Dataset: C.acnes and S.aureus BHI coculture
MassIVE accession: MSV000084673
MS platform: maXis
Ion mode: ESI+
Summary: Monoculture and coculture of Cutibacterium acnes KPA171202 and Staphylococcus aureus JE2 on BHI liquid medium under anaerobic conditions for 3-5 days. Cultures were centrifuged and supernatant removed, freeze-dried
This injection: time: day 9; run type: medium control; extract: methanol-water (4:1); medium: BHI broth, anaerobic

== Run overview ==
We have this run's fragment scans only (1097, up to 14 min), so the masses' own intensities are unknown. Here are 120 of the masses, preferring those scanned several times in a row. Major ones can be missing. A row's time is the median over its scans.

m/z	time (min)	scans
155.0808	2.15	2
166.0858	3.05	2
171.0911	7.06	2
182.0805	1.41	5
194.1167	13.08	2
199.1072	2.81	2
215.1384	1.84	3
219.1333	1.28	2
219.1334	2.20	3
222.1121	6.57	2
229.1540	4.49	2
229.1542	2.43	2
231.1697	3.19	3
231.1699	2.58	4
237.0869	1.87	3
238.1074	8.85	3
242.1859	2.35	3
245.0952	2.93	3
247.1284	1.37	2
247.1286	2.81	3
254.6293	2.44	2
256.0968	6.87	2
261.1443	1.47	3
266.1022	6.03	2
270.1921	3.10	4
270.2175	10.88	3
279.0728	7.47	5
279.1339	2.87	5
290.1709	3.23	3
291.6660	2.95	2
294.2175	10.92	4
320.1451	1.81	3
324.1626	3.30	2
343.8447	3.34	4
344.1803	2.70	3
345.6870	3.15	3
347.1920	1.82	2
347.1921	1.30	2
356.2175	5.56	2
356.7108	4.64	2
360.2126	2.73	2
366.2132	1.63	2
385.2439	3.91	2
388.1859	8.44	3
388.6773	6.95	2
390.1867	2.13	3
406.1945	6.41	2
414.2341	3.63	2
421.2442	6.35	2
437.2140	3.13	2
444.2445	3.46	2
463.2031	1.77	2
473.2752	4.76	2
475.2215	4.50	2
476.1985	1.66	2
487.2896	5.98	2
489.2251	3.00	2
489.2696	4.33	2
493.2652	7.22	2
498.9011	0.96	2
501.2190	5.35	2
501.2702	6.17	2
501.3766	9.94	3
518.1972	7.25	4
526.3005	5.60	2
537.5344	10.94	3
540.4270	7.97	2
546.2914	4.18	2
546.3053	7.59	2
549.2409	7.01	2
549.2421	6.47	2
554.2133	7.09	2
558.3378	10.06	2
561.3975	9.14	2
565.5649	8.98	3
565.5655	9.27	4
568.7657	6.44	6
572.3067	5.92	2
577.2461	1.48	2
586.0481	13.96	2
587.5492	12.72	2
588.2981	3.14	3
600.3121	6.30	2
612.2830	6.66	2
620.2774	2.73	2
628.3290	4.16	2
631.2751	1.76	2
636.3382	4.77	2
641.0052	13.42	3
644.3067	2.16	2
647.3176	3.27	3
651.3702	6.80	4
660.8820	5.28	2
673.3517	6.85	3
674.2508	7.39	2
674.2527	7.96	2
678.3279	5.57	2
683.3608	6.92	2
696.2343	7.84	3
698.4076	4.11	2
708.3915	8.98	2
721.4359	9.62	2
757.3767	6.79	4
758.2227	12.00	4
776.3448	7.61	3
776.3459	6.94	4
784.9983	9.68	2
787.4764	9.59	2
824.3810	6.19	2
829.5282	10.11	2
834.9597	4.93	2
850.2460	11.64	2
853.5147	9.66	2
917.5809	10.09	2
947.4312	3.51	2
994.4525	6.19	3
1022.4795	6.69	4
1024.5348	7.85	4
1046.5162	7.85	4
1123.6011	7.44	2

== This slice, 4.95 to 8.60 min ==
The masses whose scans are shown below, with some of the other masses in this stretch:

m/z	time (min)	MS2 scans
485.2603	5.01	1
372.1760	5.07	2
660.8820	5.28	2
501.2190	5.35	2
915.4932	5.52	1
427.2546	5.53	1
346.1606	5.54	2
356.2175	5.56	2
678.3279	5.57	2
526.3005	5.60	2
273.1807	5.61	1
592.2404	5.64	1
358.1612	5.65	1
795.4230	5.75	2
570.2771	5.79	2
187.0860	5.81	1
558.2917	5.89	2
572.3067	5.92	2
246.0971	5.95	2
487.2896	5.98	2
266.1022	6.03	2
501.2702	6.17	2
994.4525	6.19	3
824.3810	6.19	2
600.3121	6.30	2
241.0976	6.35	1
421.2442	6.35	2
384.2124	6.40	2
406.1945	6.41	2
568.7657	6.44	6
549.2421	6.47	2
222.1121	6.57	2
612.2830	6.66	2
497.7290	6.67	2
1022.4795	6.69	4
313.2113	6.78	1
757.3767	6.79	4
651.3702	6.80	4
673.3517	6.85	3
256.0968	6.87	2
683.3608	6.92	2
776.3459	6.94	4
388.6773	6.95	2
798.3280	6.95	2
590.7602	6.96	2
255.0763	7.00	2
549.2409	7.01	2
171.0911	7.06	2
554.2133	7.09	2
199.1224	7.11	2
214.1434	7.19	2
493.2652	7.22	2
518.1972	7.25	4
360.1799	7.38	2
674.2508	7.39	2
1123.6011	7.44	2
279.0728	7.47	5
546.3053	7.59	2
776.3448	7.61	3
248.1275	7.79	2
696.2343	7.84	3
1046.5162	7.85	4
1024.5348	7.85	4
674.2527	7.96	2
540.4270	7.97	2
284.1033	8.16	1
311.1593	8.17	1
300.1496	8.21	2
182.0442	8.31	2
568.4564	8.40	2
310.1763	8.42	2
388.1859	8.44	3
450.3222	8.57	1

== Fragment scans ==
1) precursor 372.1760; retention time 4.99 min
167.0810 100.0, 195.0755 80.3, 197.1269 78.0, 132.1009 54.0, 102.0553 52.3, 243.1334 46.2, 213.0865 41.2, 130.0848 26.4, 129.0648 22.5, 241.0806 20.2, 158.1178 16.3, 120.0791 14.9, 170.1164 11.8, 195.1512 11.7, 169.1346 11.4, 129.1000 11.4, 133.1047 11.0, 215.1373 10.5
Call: Composition C16H26N3O7+; not identified further.
Assigned peaks: 102.0553 = C4H8NO2+; 129.0648 = C5H9N2O2+; 130.0848 = C6H12NO2+; 132.1009 = C6H14NO2+; 158.1178 = C8H16NO2+; 167.0810 = C8H11N2O2+; 170.1164 = C9H16NO2+; 195.0755 = C9H11N2O3+; 197.1269 = C10H17N2O2+; 213.0865 = C9H13N2O4+; 215.1373 = C10H19N2O3+; 241.0806 = C10H13N2O5+; 243.1334 = C11H19N2O4+

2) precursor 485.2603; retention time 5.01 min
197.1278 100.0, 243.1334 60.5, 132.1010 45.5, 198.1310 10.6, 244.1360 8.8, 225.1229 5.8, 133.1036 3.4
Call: Composition C22H37N4O8+; not identified further.
Assigned peaks: 132.1010 = C6H14NO2+; 197.1278 = C10H17N2O2+; 225.1229 = C11H17N2O3+; 243.1334 = C11H19N2O4+

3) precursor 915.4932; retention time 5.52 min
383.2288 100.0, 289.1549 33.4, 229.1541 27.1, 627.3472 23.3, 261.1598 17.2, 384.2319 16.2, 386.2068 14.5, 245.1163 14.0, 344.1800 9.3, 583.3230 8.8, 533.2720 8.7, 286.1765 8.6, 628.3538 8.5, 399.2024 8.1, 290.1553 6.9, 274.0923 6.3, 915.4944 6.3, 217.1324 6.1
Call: Best ion formula, uncertain: C48H67N8O10+. A better scan would help confirm this.
Assigned peaks: 217.1324 = C13H17N2O+; 229.1541 = C11H21N2O3+; 245.1163 = C15H17O3+; 274.0923 = C12H12N5O3+; 286.1765 = C14H20N7+; 289.1549 = C19H19N3+•; 915.4944 = C48H67N8O10+ precursor

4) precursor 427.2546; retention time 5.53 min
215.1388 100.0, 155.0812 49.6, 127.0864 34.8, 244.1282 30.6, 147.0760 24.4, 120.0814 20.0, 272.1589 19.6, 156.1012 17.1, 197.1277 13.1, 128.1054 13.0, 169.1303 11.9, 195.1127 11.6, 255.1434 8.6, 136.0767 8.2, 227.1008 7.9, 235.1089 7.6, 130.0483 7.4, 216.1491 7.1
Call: Low-mass fragments fit 156.1012 C8H14NO2+, 155.0812 C7H11N2O2+, 147.0760 C5H11N2O3+, 127.0864 C6H11N2O+. Candidate ion formulas, none certain: C20H35N4O6+ 0.39.

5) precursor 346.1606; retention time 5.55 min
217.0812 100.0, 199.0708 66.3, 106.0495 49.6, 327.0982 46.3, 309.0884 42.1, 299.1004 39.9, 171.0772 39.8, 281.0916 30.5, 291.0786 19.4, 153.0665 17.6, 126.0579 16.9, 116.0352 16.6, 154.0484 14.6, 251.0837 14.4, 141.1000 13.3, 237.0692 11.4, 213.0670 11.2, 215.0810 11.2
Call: Low-mass fragments fit 106.0495 C3H8NO3+.

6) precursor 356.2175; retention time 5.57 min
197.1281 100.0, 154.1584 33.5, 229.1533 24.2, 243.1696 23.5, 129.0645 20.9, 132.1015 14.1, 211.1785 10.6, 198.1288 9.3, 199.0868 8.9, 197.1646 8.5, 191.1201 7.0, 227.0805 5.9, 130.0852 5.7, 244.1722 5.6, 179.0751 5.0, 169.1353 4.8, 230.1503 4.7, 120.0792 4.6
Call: Best ion formula, uncertain: C17H30N3O5+.
Assigned peaks: 129.0645 = C5H9N2O2+; 130.0852 = C6H12NO2+; 132.1015 = C6H14NO2+; 154.1584 = C10H20N+; 197.1281 = C10H17N2O2+; 197.1646 = C11H21N2O+; 229.1533 = C11H21N2O3+; 243.1696 = C12H23N2O3+

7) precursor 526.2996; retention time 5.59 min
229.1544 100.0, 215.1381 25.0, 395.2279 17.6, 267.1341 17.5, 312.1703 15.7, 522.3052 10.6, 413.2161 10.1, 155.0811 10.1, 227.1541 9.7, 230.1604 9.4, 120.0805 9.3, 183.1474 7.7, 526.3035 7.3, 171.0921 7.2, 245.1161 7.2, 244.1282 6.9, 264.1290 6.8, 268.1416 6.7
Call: Low-mass fragments fit 155.0811 C7H11N2O2+, 120.0805 C8H10N+.

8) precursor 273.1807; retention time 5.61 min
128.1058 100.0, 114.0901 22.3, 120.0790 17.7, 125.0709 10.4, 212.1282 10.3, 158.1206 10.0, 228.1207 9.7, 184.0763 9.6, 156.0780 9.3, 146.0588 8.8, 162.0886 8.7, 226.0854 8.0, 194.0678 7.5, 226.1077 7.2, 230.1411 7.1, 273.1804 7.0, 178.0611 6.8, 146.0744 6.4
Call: Ion C13H25N2O4+, likely [M+H]+ of C13H24N2O4; structure open. A better scan would help confirm this.
Assigned peaks: 114.0901 = C6H12NO+; 125.0709 = C6H9N2O+; 128.1058 = C7H14NO+; 146.0588 = C9H8NO+; 273.1804 = C13H25N2O4+ precursor

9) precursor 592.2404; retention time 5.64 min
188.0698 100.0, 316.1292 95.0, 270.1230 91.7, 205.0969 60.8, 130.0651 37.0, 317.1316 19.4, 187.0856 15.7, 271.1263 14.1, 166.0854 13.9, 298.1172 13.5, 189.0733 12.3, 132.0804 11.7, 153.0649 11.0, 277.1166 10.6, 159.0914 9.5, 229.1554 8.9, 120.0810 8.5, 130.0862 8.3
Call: Best ion formula, uncertain: C30H34N5O8+.
Assigned peaks: 120.0810 = C8H10N+; 130.0651 = C9H8N+; 130.0862 = C6H12NO2+; 132.0804 = C9H10N+; 153.0649 = C7H9N2O2+; 159.0914 = C10H11N2+; 166.0854 = C9H12NO2+; 187.0856 = C11H11N2O+; 188.0698 = C11H10NO2+; 205.0969 = C11H13N2O2+; 270.1230 = C15H16N3O2+; 277.1166 = C14H17N2O4+; 298.1172 = C16H16N3O3+
Candidates, with the chance of each: O=C(O)CCC(NC(=O)C(Cc1c[nH]c2ccccc12)NC(=O)C1CCC(=O)N1)C(=O)NC(Cc1ccccc1)C(=O)O as [M+H]+ (in silico) (0.06); NC(CCC(=O)O)C(=O)NC(Cc1c[nH]c2ccccc12)C(=O)NC(CCC(=O)O)C(=O)NC(Cc1ccccc1)C(=O)O as [M+H-H2O]+ (in silico) (0.04); not listed (0.90)

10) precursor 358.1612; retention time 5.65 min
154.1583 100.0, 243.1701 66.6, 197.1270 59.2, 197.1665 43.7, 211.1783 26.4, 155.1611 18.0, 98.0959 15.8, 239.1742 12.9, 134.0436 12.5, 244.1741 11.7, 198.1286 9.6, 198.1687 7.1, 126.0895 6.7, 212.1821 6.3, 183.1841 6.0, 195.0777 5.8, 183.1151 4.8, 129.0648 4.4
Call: Best ion formula, uncertain: C15H24N3O7+. A better scan would help confirm this.
Assigned peaks: 98.0959 = C6H12N+; 129.0648 = C5H9N2O2+; 134.0436 = C4H8NO4+; 154.1583 = C10H20N+; 183.1151 = C14H15+; 197.1270 = C10H17N2O2+; 239.1742 = C13H23N2O2+; 243.1701 = C12H23N2O3+

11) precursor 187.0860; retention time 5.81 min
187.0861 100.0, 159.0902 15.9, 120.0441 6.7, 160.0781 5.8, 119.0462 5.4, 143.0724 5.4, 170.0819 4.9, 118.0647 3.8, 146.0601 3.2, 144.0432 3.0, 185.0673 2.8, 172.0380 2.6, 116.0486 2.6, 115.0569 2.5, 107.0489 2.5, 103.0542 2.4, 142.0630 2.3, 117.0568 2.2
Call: Ion C11H11N2O+, likely [M+H]+ of C11H10N2O; structure open.
Assigned peaks: 103.0542 = C8H7+ (C3H4N2O lost); 107.0489 = C7H7O+ (C4H4N2 lost); 116.0486 = C8H6N+ (C3H5NO lost); 117.0568 = C8H7N+•; 118.0647 = C8H8N+ (C3H3NO lost); 120.0441 = C7H6NO+ (C4H5N lost); 143.0724 = C10H9N+•; 144.0432 = C9H6NO+ (C2H5N lost); 146.0601 = C9H8NO+ (C2H3N lost); 159.0902 = C10H11N2+ (CO lost); 187.0861 = C11H11N2O+ precursor

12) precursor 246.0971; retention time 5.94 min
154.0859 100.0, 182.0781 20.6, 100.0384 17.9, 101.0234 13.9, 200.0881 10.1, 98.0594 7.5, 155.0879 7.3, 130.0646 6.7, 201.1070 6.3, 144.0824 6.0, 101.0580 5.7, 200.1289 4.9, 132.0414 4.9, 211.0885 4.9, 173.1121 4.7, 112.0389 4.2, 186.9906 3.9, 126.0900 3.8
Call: Ion C10H16NO6+, likely [M+H]+ of C10H15NO6; structure open. Likely class: Carboxylic acids and derivatives.
Assigned peaks: 98.0594 = C5H8NO+; 100.0384 = C4H6NO2+; 101.0234 = C4H5O3+; 112.0389 = C5H6NO2+; 130.0646 = C9H8N+; 154.0859 = C8H12NO2+ (C2H4O4 lost)
Candidates for C10H15NO6 [M+H]+, with the chance of each: CC(C)C(NC(=O)C(=O)CCC(=O)O)C(=O)O (in silico) (0.15); 2-formamido-3-oxo-2-propan-2-ylhexanedioic acid, CC(C)C(NC=O)(C(=O)O)C(=O)CCC(=O)O (0.06); not listed (0.79)

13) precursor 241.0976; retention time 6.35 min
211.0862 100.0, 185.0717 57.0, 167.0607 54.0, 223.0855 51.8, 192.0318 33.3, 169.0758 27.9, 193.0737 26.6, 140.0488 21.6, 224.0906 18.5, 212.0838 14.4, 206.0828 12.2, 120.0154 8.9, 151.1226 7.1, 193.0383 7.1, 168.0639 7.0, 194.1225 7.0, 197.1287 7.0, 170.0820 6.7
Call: Neutral losses: H2O to 223.0855, CH2O to 211.0862. Low-mass fragments fit 169.0758 C11H9N2+.

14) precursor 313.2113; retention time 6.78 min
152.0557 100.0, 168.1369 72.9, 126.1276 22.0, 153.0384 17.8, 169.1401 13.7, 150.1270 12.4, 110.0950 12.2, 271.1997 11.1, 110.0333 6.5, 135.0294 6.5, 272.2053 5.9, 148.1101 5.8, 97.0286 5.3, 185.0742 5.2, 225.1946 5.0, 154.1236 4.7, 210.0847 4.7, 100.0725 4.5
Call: Best ion formula, uncertain: C16H29N2O4+. Much of the strong signal is not assigned to this ion.

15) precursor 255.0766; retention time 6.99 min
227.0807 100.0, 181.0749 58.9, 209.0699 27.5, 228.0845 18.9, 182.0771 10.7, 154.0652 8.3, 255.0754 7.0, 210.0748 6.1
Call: Ion C14H11N2O3+, likely [M+H]+ of C14H10N2O3; structure open.
Assigned peaks: 154.0652 = C11H8N+; 181.0749 = C12H9N2+ (C2H2O3 lost); 209.0699 = C13H9N2O+ (CH2O2 lost); 227.0807 = C13H11N2O2+ (CO lost); 255.0754 = C14H11N2O3+ precursor
Candidates for C14H10N2O3 [M+H]+, with the chance of each: 9H-Pyrido(3,4-b)indole-3-carboxylic acid, 1-acetyl-, CC(=O)c1nc(C(=O)O)cc2c1[nH]c1ccccc12 (0.15); O=C(O)c1cc2c([nH]c3ccccc32)c(C=CO)n1 (in silico) (0.10); not listed (0.75)

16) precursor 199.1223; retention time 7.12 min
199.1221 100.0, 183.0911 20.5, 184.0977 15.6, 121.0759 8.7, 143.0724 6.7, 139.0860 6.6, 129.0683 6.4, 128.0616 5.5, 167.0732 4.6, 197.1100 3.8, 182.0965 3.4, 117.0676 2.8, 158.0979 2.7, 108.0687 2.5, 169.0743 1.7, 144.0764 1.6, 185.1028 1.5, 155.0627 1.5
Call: Ion C13H15N2+, likely [M+H]+ of C13H14N2; structure open.
Assigned peaks: 121.0759 = C7H9N2+ (C6H6 lost); 128.0616 = C10H8+•; 143.0724 = C10H9N+•; 169.0743 = C11H9N2+ (C2H6 lost); 182.0965 = C13H12N+ (NH3 lost); 183.0911 = C12H11N2+ (CH4 lost); 184.0977 = C12H12N2+•; 199.1221 = C13H15N2+ precursor
Candidates for C13H14N2 [M+H]+, with the chance of each: 3-benzyl-2,5-dimethylpyrazine, Cc1cnc(C)c(Cc2ccccc2)n1 (0.15); 2-benzyl-3,5-dimethylpyrazine, Cc1cnc(Cc2ccccc2)c(C)n1 (0.07); 5-benzyl-2,3-dimethylpyrazine, Cc1ncc(Cc2ccccc2)nc1C (0.07); not listed (0.71)

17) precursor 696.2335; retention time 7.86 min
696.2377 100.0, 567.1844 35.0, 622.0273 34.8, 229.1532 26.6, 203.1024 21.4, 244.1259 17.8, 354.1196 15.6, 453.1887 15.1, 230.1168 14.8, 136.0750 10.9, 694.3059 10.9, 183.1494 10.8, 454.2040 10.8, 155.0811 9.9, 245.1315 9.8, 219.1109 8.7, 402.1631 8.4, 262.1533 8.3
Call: Low-mass fragments fit 155.0811 C7H11N2O2+, 136.0750 C8H10NO+. Often a marker: 136.0750 (tyrosine immonium); isomers are possible.

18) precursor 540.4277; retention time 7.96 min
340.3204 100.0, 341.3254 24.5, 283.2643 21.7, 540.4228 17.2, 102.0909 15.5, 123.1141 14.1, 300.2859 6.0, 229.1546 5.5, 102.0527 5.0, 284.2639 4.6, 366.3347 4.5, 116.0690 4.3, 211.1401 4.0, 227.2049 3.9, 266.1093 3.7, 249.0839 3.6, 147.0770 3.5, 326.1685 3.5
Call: Best ion formula, uncertain: C31H58NO6+. A better scan would help confirm this.
Assigned peaks: 102.0909 = C5H12NO+; 340.3204 = C21H42NO2+; 366.3347 = C23H44NO2+; 540.4228 = C31H58NO6+ precursor

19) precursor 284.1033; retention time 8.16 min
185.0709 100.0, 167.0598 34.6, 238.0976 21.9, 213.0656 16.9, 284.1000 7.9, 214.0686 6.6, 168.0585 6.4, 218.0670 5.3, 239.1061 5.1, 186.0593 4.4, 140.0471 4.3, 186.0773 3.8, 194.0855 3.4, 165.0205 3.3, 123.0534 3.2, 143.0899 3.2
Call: Ion C15H14N3O3+, likely [M+H]+ of C15H13N3O3; structure open. Likely class: Indoles and derivatives.
Assigned peaks: 167.0598 = C11H7N2+; 185.0709 = C11H9N2O+ (C4H5NO2 lost); 213.0656 = C12H9N2O2+ (C3H5NO lost); 284.1000 = C15H14N3O3+ precursor
Candidates for C15H13N3O3 [M+H]+, with the chance of each: 2-(9H-pyrido[3,4-b]indole-3-carbonylamino)propanoic acid, CC(NC(=O)c1cc2c(cn1)[nH]c1ccccc12)C(=O)O (0.51); CC(NC(=O)c1nccc2c1[nH]c1ccccc12)C(=O)O (in silico) (0.08); not listed (0.41)

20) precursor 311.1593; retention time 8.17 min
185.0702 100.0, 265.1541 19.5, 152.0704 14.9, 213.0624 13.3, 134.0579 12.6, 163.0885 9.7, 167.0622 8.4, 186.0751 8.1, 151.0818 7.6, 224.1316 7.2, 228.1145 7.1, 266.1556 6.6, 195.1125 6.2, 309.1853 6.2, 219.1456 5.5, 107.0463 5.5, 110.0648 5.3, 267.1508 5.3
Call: Neutral losses: CH2O2 to 265.1541. Low-mass fragments fit 152.0704 C8H10NO2+. Candidate ion formulas, none certain: C15H23N2O5+ 0.27.

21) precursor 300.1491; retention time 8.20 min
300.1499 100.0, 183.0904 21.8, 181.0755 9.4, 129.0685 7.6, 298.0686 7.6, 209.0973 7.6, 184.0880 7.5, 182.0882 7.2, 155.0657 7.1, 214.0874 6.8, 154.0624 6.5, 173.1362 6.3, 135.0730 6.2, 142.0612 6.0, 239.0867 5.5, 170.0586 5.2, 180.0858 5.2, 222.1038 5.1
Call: Best ion formula, uncertain: C20H18N3+.

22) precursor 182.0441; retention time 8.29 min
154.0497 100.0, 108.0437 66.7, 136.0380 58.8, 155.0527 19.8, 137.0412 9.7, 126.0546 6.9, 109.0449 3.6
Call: Ion C8H8NO4+, likely [M+H]+ of C8H7NO4; structure open.
Assigned peaks: 108.0437 = C6H6NO+ (C2H2O3 lost); 126.0546 = C6H8NO2+ (C2O2 lost); 136.0380 = C7H6NO2+ (CH2O2 lost); 154.0497 = C7H8NO3+ (CO lost)

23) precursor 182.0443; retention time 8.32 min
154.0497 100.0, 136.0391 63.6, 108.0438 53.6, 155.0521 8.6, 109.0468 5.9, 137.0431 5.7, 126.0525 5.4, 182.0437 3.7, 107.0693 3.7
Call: Ion C8H8NO4+, likely [M+H]+ of C8H7NO4; structure open.
Assigned peaks: 108.0438 = C6H6NO+ (C2H2O3 lost); 136.0391 = C7H6NO2+ (CH2O2 lost); 154.0497 = C7H8NO3+ (CO lost); 182.0437 = C8H8NO4+ precursor

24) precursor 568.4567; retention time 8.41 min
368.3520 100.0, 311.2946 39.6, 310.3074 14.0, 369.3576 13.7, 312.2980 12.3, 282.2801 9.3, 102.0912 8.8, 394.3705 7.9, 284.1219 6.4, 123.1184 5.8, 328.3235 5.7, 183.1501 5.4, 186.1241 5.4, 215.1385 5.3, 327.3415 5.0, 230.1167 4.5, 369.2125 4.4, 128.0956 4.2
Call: Ion C33H62NO6+, likely [M+H]+ of C33H61NO6; structure open. A better scan would help confirm this.
Assigned peaks: 102.0912 = C5H12NO+; 230.1167 = C14H16NO2+; 368.3520 = C23H46NO2+
Candidates for C33H61NO6 [M+H]+, with the chance of each: CCCCCCCCCCCCCCCCCC(=O)OCCN1C(C)(C)CC(OC(=O)CCC(=O)O)CC1(C)C (in silico) (0.18); not listed (0.82)

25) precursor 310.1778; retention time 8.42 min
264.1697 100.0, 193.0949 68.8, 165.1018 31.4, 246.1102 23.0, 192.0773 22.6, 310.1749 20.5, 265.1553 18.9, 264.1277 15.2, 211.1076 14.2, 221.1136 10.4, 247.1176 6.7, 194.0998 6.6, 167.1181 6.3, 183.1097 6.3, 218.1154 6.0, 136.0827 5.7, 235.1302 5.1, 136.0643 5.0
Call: Neutral losses: CH3NO to 265.1553.

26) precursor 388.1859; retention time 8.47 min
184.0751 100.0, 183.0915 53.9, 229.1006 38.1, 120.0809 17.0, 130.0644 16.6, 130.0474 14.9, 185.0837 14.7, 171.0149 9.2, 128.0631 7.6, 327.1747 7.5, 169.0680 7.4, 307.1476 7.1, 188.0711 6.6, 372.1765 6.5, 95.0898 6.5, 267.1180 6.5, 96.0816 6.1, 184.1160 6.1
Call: Low-mass fragments fit 130.0644 C9H8N+, 120.0809 C8H10N+. Often a marker: 130.0644 (indole methylene), 120.0809 (phenylalanine immonium); isomers are possible.

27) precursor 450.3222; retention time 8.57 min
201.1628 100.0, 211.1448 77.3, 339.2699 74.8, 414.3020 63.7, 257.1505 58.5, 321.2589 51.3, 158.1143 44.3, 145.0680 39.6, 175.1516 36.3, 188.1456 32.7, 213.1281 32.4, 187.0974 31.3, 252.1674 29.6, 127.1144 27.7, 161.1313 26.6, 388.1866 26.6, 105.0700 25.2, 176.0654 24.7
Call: [M+H]+ of C26H43NO5; a weak lead is glycodeoxycholic acid, CC(CCC(=O)NCC(=O)O)C1CCC2C3CCC4CC(O)CCC4(C)C3CC(O)C12C or something close to it.

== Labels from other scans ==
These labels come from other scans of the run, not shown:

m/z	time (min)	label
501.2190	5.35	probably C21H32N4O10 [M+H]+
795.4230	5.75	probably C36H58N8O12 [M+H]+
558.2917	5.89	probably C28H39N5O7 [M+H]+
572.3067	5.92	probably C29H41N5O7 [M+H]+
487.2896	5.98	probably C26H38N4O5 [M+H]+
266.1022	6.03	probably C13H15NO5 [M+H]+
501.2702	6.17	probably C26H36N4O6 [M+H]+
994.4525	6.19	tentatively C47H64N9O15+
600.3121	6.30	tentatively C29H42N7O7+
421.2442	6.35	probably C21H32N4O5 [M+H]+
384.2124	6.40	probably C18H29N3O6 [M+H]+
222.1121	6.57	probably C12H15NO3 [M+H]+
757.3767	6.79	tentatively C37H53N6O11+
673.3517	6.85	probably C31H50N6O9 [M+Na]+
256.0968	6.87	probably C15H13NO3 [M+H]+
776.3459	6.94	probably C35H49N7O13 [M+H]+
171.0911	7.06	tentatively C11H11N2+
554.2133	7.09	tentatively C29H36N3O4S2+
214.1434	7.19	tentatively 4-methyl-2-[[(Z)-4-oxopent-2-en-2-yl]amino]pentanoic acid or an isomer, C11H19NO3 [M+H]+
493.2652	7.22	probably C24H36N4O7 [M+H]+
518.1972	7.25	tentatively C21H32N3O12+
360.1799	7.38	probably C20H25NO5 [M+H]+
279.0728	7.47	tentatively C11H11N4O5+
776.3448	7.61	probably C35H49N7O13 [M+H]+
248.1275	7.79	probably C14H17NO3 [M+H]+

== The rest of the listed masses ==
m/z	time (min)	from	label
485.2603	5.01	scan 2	C22H37N4O8+
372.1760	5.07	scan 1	C16H26N3O7+
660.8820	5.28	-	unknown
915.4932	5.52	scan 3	tentatively C48H67N8O10+
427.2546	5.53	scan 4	unknown
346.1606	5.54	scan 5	unknown
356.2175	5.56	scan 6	tentatively C17H30N3O5+
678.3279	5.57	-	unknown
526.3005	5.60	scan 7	unknown
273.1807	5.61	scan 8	probably C13H24N2O4 [M+H]+
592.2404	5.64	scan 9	tentatively C30H34N5O8+
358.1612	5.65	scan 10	tentatively C15H24N3O7+
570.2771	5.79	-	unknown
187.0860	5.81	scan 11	probably C11H10N2O [M+H]+
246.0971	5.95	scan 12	probably C10H15NO6 [M+H]+
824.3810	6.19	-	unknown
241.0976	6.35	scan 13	unknown
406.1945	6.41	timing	probably [M+Na]+ of the molecule that gives 384.2124 (C18H29N3O6)
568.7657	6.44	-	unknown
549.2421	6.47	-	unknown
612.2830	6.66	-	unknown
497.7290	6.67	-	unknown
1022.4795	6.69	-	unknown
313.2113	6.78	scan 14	tentatively C16H29N2O4+ (the spectrum may be mixed)
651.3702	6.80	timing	probably [M+H]+ of the molecule that gives 673.3517 (C31H50N6O9)
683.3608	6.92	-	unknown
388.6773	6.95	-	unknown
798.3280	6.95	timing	probably [M+Na]+ of the molecule that gives 776.3459 (C35H49N7O13)
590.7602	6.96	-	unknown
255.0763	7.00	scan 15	probably C14H10N2O3 [M+H]+
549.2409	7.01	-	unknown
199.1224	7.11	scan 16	probably C13H14N2 [M+H]+
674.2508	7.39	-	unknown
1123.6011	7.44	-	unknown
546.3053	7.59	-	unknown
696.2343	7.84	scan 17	unknown
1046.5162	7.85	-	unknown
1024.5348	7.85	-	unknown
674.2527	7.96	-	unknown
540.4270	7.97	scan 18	tentatively C31H58NO6+
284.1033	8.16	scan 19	probably C15H13N3O3 [M+H]+
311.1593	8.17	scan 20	unknown
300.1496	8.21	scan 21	tentatively C20H18N3+
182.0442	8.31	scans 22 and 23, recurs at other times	probably C8H7NO4 [M+H]+ (perhaps background, or a peak's tail)
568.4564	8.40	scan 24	probably C33H61NO6 [M+H]+
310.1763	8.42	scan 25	unknown
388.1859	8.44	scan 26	unknown
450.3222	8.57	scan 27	tentatively glycodeoxycholic acid or an isomer, C26H43NO5 [M+H]+

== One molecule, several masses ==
- At 6.40 min, 2 masses probably come from one molecule, C18H29N3O6: 384.2124 [M+H]+ and 406.1945 [M+Na]+.
- At 6.85 min, 2 masses probably come from one molecule, C31H50N6O9: 673.3517 [M+Na]+ and 651.3702 [M+H]+.
- At 6.94 min, 2 masses probably come from one molecule, C35H49N7O13: 776.3459 [M+H]+ and 798.3280 [M+Na]+.